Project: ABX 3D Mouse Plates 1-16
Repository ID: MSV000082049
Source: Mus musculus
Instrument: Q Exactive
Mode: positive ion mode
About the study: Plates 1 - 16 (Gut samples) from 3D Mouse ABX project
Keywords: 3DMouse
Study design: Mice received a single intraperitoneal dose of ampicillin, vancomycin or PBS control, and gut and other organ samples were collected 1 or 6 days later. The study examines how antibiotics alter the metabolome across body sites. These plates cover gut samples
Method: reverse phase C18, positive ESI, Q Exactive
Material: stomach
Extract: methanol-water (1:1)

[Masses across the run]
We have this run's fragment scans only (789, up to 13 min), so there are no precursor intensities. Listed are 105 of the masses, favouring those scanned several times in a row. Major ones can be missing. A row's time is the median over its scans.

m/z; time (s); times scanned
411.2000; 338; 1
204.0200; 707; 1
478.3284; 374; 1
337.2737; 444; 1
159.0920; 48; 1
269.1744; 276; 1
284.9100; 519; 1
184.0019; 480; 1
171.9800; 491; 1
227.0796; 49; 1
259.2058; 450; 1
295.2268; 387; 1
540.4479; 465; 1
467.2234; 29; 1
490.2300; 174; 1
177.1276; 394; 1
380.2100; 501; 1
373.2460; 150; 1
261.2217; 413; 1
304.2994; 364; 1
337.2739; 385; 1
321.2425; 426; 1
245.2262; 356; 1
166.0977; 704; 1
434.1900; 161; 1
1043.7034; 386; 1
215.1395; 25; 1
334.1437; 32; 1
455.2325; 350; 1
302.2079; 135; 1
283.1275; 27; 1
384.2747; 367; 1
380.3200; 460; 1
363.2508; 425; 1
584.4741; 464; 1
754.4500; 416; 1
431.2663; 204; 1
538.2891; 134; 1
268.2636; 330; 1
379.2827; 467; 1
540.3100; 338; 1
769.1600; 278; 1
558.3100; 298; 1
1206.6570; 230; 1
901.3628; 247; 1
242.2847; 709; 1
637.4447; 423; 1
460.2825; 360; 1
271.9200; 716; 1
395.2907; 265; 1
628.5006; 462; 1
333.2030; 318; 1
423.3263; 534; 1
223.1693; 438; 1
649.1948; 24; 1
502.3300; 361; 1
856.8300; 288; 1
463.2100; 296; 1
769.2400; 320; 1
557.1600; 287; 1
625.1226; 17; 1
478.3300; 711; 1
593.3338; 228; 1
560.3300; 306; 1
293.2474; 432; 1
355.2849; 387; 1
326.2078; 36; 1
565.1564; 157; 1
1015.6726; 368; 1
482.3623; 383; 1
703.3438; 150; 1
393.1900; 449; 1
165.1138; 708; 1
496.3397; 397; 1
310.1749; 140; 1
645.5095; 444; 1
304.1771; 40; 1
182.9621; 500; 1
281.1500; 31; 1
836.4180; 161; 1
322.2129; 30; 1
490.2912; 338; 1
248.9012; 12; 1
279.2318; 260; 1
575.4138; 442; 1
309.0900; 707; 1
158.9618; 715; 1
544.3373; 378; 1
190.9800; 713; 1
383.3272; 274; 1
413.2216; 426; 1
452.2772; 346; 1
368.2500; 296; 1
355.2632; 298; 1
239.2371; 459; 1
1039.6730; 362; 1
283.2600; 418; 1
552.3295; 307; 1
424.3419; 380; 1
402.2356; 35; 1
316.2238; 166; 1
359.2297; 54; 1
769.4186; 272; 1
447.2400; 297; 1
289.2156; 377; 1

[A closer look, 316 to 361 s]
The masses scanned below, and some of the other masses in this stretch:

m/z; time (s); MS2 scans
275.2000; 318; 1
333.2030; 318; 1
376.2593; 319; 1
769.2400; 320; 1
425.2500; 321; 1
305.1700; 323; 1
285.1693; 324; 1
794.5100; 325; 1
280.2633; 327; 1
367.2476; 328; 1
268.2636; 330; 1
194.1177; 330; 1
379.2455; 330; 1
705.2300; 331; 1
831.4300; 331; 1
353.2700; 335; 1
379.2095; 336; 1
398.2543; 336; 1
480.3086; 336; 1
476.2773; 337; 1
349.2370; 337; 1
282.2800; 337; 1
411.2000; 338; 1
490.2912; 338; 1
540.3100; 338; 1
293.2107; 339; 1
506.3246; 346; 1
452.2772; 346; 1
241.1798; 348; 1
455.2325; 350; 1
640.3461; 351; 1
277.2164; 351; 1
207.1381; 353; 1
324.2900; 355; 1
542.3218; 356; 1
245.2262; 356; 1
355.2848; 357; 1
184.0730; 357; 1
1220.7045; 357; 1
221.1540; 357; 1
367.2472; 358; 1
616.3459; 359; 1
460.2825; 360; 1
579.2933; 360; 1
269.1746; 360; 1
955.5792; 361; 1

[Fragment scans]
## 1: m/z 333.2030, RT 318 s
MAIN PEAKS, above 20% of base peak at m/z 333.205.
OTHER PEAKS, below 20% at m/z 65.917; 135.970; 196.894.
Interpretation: Best ion formula, uncertain: C18H30NaO4+. This scan alone may not settle the call.

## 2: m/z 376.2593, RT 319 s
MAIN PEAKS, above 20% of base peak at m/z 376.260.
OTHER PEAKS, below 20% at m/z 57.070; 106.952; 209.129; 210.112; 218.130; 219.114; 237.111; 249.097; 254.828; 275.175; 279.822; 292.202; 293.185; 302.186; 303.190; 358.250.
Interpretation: [M+H]+ of C21H33N3O3, probably CC(C)(C)C(=O)Nc1cc(NC(=O)C(C)(C)C)cc(NC(=O)C(C)(C)C)c1.
Chance of each structure for C21H33N3O3 [M+H]+: CC(C)(C)C(=O)Nc1cc(NC(=O)C(C)(C)C)cc(NC(=O)C(C)(C)C)c1: 75%; something else: 25%
Peaks: m/z 57.070 C4H9+ from *C(C)(C)C; m/z 209.129 C11H17N2O2+; m/z 210.112 C11H16NO3+; m/z 218.130 C12H16N3O+; m/z 219.114 C12H15N2O2+; m/z 237.111 C11H15N3O3+•; m/z 275.175 C16H23N2O2+ from *c1cc(NC(=O)C(C)(C)C)cc(NC(=O)C(C)(C)C)c1; m/z 292.202 C16H26N3O2+ from *Nc1cc(NC(=O)C(C)(C)C)cc(NC(=O)C(C)(C)C)c1; m/z 302.186 C17H24N3O2+ (C4H10O lost); m/z 358.250 C21H32N3O2+ (H2O lost); m/z 376.260 precursor

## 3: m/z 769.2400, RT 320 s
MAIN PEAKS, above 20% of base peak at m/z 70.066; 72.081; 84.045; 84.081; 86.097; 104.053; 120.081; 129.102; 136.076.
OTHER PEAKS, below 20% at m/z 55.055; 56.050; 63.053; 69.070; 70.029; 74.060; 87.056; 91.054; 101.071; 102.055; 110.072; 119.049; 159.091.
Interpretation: Small ions: 136.076 C8H10NO+, 129.102 C6H13N2O+, 120.081 C8H10N+, 110.072 C5H8N3+, 102.055 C4H8NO2+, 101.071 C4H9N2O+, 86.097 C5H12N+, 84.081 C5H10N+, 84.045 C4H6NO+, 74.060 C3H8NO+, 72.081 C4H10N+, 70.066 C4H8N+, 56.050 C3H6N+, 55.055 C4H7+. Commonly read as 136.076 (tyrosine immonium), 120.081 (phenylalanine immonium), 110.072 (histidine immonium), though other structures fit.

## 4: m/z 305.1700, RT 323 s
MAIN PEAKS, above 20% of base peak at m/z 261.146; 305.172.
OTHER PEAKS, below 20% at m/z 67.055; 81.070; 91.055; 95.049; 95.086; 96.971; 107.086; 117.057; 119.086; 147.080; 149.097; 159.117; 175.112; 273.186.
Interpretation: Small ions: 159.117 C12H15+, 149.097 C10H13O+, 119.086 C9H11+, 107.086 C8H11+, 95.086 C7H11+, 95.049 C6H7O+, 91.055 C7H7+, 81.070 C6H9+, 67.055 C5H7+. Ranked ion formulas (unconfirmed): C13H25N2O6+, score 0.30.

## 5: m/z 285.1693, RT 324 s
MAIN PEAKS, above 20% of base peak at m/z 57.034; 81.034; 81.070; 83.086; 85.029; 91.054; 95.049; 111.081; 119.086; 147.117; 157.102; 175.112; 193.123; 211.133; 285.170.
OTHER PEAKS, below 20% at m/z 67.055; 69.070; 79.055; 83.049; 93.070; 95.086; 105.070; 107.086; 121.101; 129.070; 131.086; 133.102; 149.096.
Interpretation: C15H25O5+; most likely C15H24O5 as [M+H]+. No structure assigned. Likely class: Fatty Acyls.
Chance of each structure for C15H24O5 [M+H]+: O=C(CCCCCCCc1ccco1)OCC(O)CO (in silico): 11%; CCC=CCC1C(=O)CCC1CC(=O)OCC(O)CO: 10%; something else: 79%
Peaks: m/z 57.034 C3H5O+; m/z 67.055 C5H7+; m/z 69.070 C5H9+; m/z 79.055 C6H7+; m/z 81.034 C5H5O+; m/z 81.070 C6H9+; m/z 83.049 C5H7O+; m/z 83.086 C6H11+; m/z 85.029 C4H5O2+; m/z 91.054 C7H7+; m/z 93.070 C7H9+; m/z 95.049 C6H7O+; m/z 95.086 C7H11+; m/z 105.070 C8H9+; m/z 107.086 C8H11+; m/z 111.081 C7H11O+; m/z 119.086 C9H11+; m/z 121.101 C9H13+; m/z 129.070 C10H9+; m/z 131.086 C10H11+; m/z 133.102 C10H13+; m/z 147.117 C11H15+; m/z 149.096 C10H13O+; m/z 157.102 C12H13+; m/z 175.112 C12H15O+; m/z 193.123 C12H17O2+ (C3H8O3 lost); m/z 211.133 C12H19O3+ (C3H6O2 lost); m/z 285.170 precursor

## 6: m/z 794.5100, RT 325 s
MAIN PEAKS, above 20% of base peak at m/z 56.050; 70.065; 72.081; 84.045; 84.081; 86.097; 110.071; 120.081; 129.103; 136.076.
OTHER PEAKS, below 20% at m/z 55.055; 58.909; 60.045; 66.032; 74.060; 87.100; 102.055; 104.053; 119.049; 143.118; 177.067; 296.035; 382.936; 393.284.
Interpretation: Small ions: 136.076 C8H10NO+, 129.103 C6H13N2O+, 120.081 C8H10N+, 110.071 C5H8N3+, 102.055 C4H8NO2+, 86.097 C5H12N+, 84.081 C5H10N+, 84.045 C4H6NO+, 74.060 C3H8NO+, 72.081 C4H10N+, 70.065 C4H8N+, 60.045 C2H6NO+, 56.050 C3H6N+. Commonly read as 136.076 (tyrosine immonium), 120.081 (phenylalanine immonium), 110.071 (histidine immonium), though other structures fit.

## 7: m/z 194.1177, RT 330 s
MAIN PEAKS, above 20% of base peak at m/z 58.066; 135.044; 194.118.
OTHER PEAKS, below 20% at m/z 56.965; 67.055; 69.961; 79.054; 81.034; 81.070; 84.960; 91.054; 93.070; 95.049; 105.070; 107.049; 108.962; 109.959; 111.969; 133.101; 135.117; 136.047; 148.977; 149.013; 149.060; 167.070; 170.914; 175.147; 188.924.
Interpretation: Tentatively (4-carboxyphenyl)methyl-trimethylazanium, C[N+](C)(C)Cc1ccc(C(=O)O)cc1 (C11H16NO2, [M]+).
Chance of each structure for C11H16NO2 [M]+: (4-carboxyphenyl)methyl-trimethylazanium, C[N+](C)(C)Cc1ccc(C(=O)O)cc1: 54%; (3-carboxyphenyl)methyl-trimethylazanium, C[N+](C)(C)Cc1cccc(C(=O)O)c1: 6%; something else: 40%
Peaks: m/z 58.066 C3H8N+; m/z 81.034 C5H5O+; m/z 95.049 C6H7O+ (C5H9NO lost); m/z 107.049 C7H7O+ (C4H9NO lost); m/z 135.044 C8H7O2+ (C3H9N lost); m/z 194.118 precursor

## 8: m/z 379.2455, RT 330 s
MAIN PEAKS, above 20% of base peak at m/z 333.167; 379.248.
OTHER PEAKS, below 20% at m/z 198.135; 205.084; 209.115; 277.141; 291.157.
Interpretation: Best ion formula, uncertain: C20H36NaO5+. Another ion of the same compound would help confirm this.
Peaks: m/z 205.084 C10H14NaO3+; m/z 209.115 C10H18NaO3+; m/z 277.141 C14H22NaO4+; m/z 291.157 C15H24NaO4+ (C5H12O lost); m/z 379.248 precursor

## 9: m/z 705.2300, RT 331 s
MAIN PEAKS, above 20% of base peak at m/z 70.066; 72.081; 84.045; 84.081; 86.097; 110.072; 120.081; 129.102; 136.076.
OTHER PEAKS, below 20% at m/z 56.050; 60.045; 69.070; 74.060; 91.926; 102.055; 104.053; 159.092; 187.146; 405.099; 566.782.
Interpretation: Small ions: 159.092 C10H11N2+, 136.076 C8H10NO+, 120.081 C8H10N+, 102.055 C4H8NO2+, 86.097 C5H12N+, 84.081 C5H10N+, 84.045 C4H6NO+, 74.060 C3H8NO+, 72.081 C4H10N+, 70.066 C4H8N+, 60.045 C2H6NO+, 56.050 C3H6N+. Commonly read as 136.076 (tyrosine immonium), 120.081 (phenylalanine immonium), 86.097 (leucine or isoleucine immonium), though other structures fit. Ranked ion formulas (unconfirmed): C36H37N2O13+, score 0.12.

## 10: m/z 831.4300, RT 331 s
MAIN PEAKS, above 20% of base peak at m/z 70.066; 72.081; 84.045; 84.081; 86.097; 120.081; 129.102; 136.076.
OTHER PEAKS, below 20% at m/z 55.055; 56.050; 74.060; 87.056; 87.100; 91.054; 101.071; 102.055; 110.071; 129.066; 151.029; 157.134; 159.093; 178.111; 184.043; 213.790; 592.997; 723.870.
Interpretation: Small ions: 129.102 C6H13N2O+, 120.081 C8H10N+, 110.071 C5H8N3+, 102.055 C4H8NO2+, 87.056 C3H7N2O+, 86.097 C5H12N+, 84.081 C5H10N+, 84.045 C4H6NO+, 72.081 C4H10N+, 70.066 C4H8N+, 56.050 C3H6N+. Commonly read as 120.081 (phenylalanine immonium), 110.071 (histidine immonium), 86.097 (leucine or isoleucine immonium), though other structures fit.

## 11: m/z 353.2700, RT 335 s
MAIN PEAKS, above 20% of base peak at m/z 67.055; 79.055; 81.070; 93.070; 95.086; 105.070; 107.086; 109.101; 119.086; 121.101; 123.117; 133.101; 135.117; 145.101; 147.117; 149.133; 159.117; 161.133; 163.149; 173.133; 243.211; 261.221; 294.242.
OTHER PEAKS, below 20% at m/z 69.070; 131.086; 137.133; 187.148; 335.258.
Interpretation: Tentatively the lipid MG 18:3 (C21H36O4, [M+H]+).
Peaks: m/z 67.055 C5H7+; m/z 69.070 C5H9+; m/z 79.055 C6H7+; m/z 81.070 C6H9+; m/z 93.070 C7H9+; m/z 95.086 C7H11+; m/z 105.070 C8H9+; m/z 107.086 C8H11+; m/z 109.101 C8H13+; m/z 119.086 C9H11+; m/z 121.101 C9H13+; m/z 123.117 C9H15+; m/z 131.086 C10H11+; m/z 133.101 C10H13+; m/z 135.117 C10H15+; m/z 137.133 C10H17+; m/z 145.101 C11H13+; m/z 147.117 C11H15+; m/z 149.133 C11H17+; m/z 159.117 C12H15+; m/z 161.133 C12H17+; m/z 163.149 C12H19+; m/z 173.133 C13H17+; m/z 187.148 C14H19+; m/z 243.211 C18H27+; m/z 261.221 C18H29O+ (C3H8O3 lost); m/z 335.258 C21H35O3+ (H2O lost)

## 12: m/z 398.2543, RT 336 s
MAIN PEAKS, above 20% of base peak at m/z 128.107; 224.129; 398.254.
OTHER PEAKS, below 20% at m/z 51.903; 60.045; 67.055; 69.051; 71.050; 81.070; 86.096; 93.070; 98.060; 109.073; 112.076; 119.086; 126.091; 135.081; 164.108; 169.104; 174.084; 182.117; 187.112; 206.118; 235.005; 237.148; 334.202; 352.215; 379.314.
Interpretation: Ranked ion formulas (unconfirmed): C21H36NO6+, score 0.70. If C21H36NO6+: peaks explained: 224.129 C12H18NO3+, 206.118 C12H16NO2+, 182.117 C10H16NO2+, 164.108 C10H14NO+, 119.086 C9H11+, 81.070 C6H9+.

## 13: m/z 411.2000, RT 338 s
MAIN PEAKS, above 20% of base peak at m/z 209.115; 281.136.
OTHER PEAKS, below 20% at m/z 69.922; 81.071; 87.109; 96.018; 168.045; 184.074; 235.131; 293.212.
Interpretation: Best ion formula, uncertain: C19H32NaO8+. Likely class: Fatty Acyls.
Chance of each structure for C19H32O8 [M+Na]+: CCC1C=CC(C2CC(C(CCCCCCCC(=O)OC)OO)OO2)OO1: 11%; CC=CC1CC(C2CC(C(CCCCCCCC(=O)OC)OO)OO2)OO1: 8%; CCC(OO)C1CC(C2CC(C=CCCCCCCC(=O)OC)OO2)OO1: 4%; CCC(OO)C1CC(C2C=CC(CCCCCCCC(=O)OC)OO2)OO1: 4%; something else: 73%
Peaks: m/z 209.115 C10H18NaO3+; m/z 235.131 C12H20NaO3+; m/z 281.136 C13H22NaO5+; m/z 293.212 C18H29O3+

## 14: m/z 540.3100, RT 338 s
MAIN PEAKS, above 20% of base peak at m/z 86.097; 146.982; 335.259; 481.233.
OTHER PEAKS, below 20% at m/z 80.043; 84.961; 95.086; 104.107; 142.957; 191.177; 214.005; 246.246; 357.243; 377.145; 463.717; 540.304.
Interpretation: Tentatively the lipid LPC 18:3 (C26H48NO7P, [M+Na]+).
Peaks: m/z 86.097 C5H12N+; m/z 95.086 C7H11+; m/z 104.107 C5H14NO+; m/z 146.982 C2H5NaO4P+; m/z 335.259 C21H35O3+; m/z 357.243 C23H33O3+; m/z 481.233 C23H39NaO7P+ (C3H9N lost); m/z 540.304 precursor

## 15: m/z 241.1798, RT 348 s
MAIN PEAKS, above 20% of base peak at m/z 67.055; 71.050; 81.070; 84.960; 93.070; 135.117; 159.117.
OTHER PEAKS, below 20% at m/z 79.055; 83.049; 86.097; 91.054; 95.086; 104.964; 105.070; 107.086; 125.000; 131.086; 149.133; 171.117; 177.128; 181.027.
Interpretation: C14H25O3+; most likely C14H24O3 as [M+H]+. No structure assigned.
Chance of each structure for C14H24O3 [M+H]+: methyl 12-methoxydodeca-9,11-dienoate, COC=CC=CCCCCCCCC(=O)OC: 20%; something else: 80%
Peaks: m/z 67.055 C5H7+; m/z 71.050 C4H7O+; m/z 79.055 C6H7+; m/z 81.070 C6H9+; m/z 91.054 C7H7+; m/z 93.070 C7H9+; m/z 95.086 C7H11+; m/z 107.086 C8H11+; m/z 131.086 C10H11+; m/z 135.117 C10H15+; m/z 149.133 C11H17+ (C3H8O3 lost); m/z 159.117 C12H15+; m/z 171.117 C13H15+; m/z 177.128 C12H17O+

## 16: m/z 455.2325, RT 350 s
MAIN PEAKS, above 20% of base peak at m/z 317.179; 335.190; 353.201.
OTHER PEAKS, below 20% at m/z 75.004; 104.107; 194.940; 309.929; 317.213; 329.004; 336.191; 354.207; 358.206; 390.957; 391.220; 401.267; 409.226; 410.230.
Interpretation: Small ions: 104.107 C5H14NO+. Ranked ion formulas (unconfirmed): C21H35N4O5S+, score 0.20.

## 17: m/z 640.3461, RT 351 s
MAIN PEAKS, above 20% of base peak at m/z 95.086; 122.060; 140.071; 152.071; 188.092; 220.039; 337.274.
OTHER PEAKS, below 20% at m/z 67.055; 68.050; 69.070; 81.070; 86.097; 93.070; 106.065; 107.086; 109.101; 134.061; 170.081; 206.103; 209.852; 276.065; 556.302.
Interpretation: C29H55NO12P+; most likely C29H54NO12P as [M+H]+. No structure assigned.
Chance of each structure for C29H54NO12P [M+H]+: CCCCCC=CCC=CCCCCCCCC(=O)OCC(O)COP(=O)(O)OCCNCC1(O)OCC(O)C(O)C1O: 39%; CCCCCC=CCC=CCCCCCCCC(=O)OC(CO)COP(=O)(O)OCCNCC1(O)OCC(O)C(O)C1O: 27%; Hexosyl LPE 18:2, CCCCCC=CCC=CCCCCCCCC(=O)OC(CO)COP(=O)(O)OCCNC1OC(CO)C(O)C(O)C1O: 6%; something else: 28%
Peaks: m/z 67.055 C5H7+; m/z 68.050 C4H6N+; m/z 69.070 C5H9+; m/z 81.070 C6H9+; m/z 86.097 C5H12N+; m/z 93.070 C7H9+; m/z 95.086 C7H11+; m/z 106.065 C7H8N+; m/z 107.086 C8H11+; m/z 109.101 C8H13+; m/z 122.060 C7H8NO+; m/z 134.061 C8H8NO+; m/z 140.071 C7H10NO2+; m/z 152.071 C8H10NO2+; m/z 170.081 C8H12NO3+; m/z 188.092 C8H14NO4+; m/z 206.103 C8H16NO5+; m/z 337.274 C21H37O3+

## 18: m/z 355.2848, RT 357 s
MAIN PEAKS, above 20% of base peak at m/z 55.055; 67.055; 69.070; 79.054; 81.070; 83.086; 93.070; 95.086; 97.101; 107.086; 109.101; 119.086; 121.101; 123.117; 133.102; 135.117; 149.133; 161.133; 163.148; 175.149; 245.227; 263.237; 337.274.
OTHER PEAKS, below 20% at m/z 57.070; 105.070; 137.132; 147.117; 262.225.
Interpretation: C21H39O4+; most likely C21H38O4 as [M+H]+. No structure assigned.
Peaks: m/z 55.055 C4H7+; m/z 57.070 C4H9+; m/z 67.055 C5H7+; m/z 69.070 C5H9+; m/z 79.054 C6H7+; m/z 81.070 C6H9+; m/z 83.086 C6H11+; m/z 93.070 C7H9+; m/z 95.086 C7H11+; m/z 97.101 C7H13+; m/z 105.070 C8H9+; m/z 107.086 C8H11+; m/z 109.101 C8H13+; m/z 119.086 C9H11+; m/z 121.101 C9H13+; m/z 123.117 C9H15+; m/z 133.102 C10H13+; m/z 135.117 C10H15+; m/z 137.132 C10H17+; m/z 147.117 C11H15+; m/z 149.133 C11H17+; m/z 161.133 C12H17+; m/z 163.148 C12H19+; m/z 175.149 C13H19+; m/z 245.227 C18H29+; m/z 263.237 C18H31O+ (C3H8O3 lost); m/z 337.274 C21H37O3+ (H2O lost)

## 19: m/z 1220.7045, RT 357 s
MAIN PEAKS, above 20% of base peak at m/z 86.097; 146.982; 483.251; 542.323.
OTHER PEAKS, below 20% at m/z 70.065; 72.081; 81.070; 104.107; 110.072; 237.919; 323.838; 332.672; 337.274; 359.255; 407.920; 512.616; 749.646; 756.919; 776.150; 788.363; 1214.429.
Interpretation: Small ions: 104.107 C5H14NO+, 86.097 C5H12N+. Commonly read as 104.107 (choline), 86.097 (leucine or isoleucine immonium), though other structures fit.

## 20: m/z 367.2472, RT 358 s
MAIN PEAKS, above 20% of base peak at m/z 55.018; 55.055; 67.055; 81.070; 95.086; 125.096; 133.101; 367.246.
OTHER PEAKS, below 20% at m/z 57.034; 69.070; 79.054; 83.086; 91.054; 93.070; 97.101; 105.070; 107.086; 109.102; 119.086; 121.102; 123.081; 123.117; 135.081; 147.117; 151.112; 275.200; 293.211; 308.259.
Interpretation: Ranked ion formulas (unconfirmed): C21H35O5+, score 0.68. If C21H35O5+: assigned ions: 293.211 C18H29O3+, 275.200 C18H27O2+, 151.112 C10H15O+, 147.117 C11H15+, 135.081 C9H11O+, 133.101 C10H13+, 125.096 C8H13O+, 123.117 C9H15+, 123.081 C8H11O+, 121.102 C9H13+, 119.086 C9H11+, 109.102 C8H13+, 107.086 C8H11+, 105.070 C8H9+, 97.101 C7H13+, 95.086 C7H11+, 93.070 C7H9+, 91.054 C7H7+, 83.086 C6H11+, 81.070 C6H9+, 79.054 C6H7+, 69.070 C5H9+, 67.055 C5H7+, 57.034 C3H5O+, 55.055 C4H7+, 55.018 C3H3O+. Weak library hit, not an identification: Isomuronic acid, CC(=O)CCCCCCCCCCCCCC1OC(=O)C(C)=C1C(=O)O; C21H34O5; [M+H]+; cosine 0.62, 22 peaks.

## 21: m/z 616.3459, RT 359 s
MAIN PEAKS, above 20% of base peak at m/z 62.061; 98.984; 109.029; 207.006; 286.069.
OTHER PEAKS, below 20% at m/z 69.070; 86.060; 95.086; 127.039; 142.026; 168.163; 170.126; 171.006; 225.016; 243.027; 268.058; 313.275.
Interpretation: Best ion formula, uncertain: C27H55NO12P+.
Peaks: m/z 62.061 C2H8NO+; m/z 86.060 C4H8NO+; m/z 98.984 H4O4P+; m/z 109.029 C6H5O2+; m/z 127.039 C6H7O3+; m/z 142.026 C2H9NO4P+; m/z 171.006 C3H8O6P+; m/z 207.006 C6H8O6P+; m/z 225.016 C6H10O7P+; m/z 243.027 C6H12O8P+; m/z 268.058 C8H15NO7P+; m/z 286.069 C8H17NO8P+; m/z 313.275 C19H37O3+

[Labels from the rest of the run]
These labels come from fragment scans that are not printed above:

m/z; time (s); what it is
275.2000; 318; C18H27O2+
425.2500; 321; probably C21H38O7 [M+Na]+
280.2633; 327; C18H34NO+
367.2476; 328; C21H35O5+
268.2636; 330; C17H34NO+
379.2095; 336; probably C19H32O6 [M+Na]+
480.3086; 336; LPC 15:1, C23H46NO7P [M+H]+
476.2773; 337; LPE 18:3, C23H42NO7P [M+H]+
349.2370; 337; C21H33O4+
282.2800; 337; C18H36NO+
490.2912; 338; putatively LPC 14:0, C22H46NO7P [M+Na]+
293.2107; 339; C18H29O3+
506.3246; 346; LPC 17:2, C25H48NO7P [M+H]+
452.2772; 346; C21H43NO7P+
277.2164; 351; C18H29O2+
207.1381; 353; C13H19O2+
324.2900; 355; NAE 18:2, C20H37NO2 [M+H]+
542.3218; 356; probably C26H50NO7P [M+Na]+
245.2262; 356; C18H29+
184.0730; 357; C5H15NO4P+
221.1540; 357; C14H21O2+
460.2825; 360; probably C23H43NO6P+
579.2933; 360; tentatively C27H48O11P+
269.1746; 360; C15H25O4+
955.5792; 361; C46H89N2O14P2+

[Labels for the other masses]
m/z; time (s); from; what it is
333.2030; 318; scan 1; tentatively C18H30NaO4+
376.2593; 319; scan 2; likely CC(C)(C)C(=O)Nc1cc(NC(=O)C(C)(C)C)cc(NC(=O)C(C)(C)C)c1, C21H33N3O3 [M+H]+, usually a lab contaminant
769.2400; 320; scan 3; unknown
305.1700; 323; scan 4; unknown
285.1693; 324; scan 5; probably C15H24O5 [M+H]+
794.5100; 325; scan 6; unknown
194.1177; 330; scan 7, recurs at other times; tentatively (4-carboxyphenyl)methyl-trimethylazanium, C11H16NO2 [M]+, usually a lab contaminant (perhaps background, or a peak's tail)
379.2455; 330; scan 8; tentatively C20H36NaO5+
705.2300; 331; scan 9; unknown
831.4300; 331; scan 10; unknown
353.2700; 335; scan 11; tentatively MG 18:3, C21H36O4 [M+H]+
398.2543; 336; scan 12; unknown
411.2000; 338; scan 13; tentatively C19H32NaO8+
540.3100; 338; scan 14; tentatively LPC 18:3, C26H48NO7P [M+Na]+
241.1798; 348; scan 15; probably C14H24O3 [M+H]+
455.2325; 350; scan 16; unknown
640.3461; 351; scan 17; probably C29H54NO12P [M+H]+
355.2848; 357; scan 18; probably C21H38O4 [M+H]+
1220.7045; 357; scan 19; unknown
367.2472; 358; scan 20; unknown
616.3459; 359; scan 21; tentatively C27H55NO12P+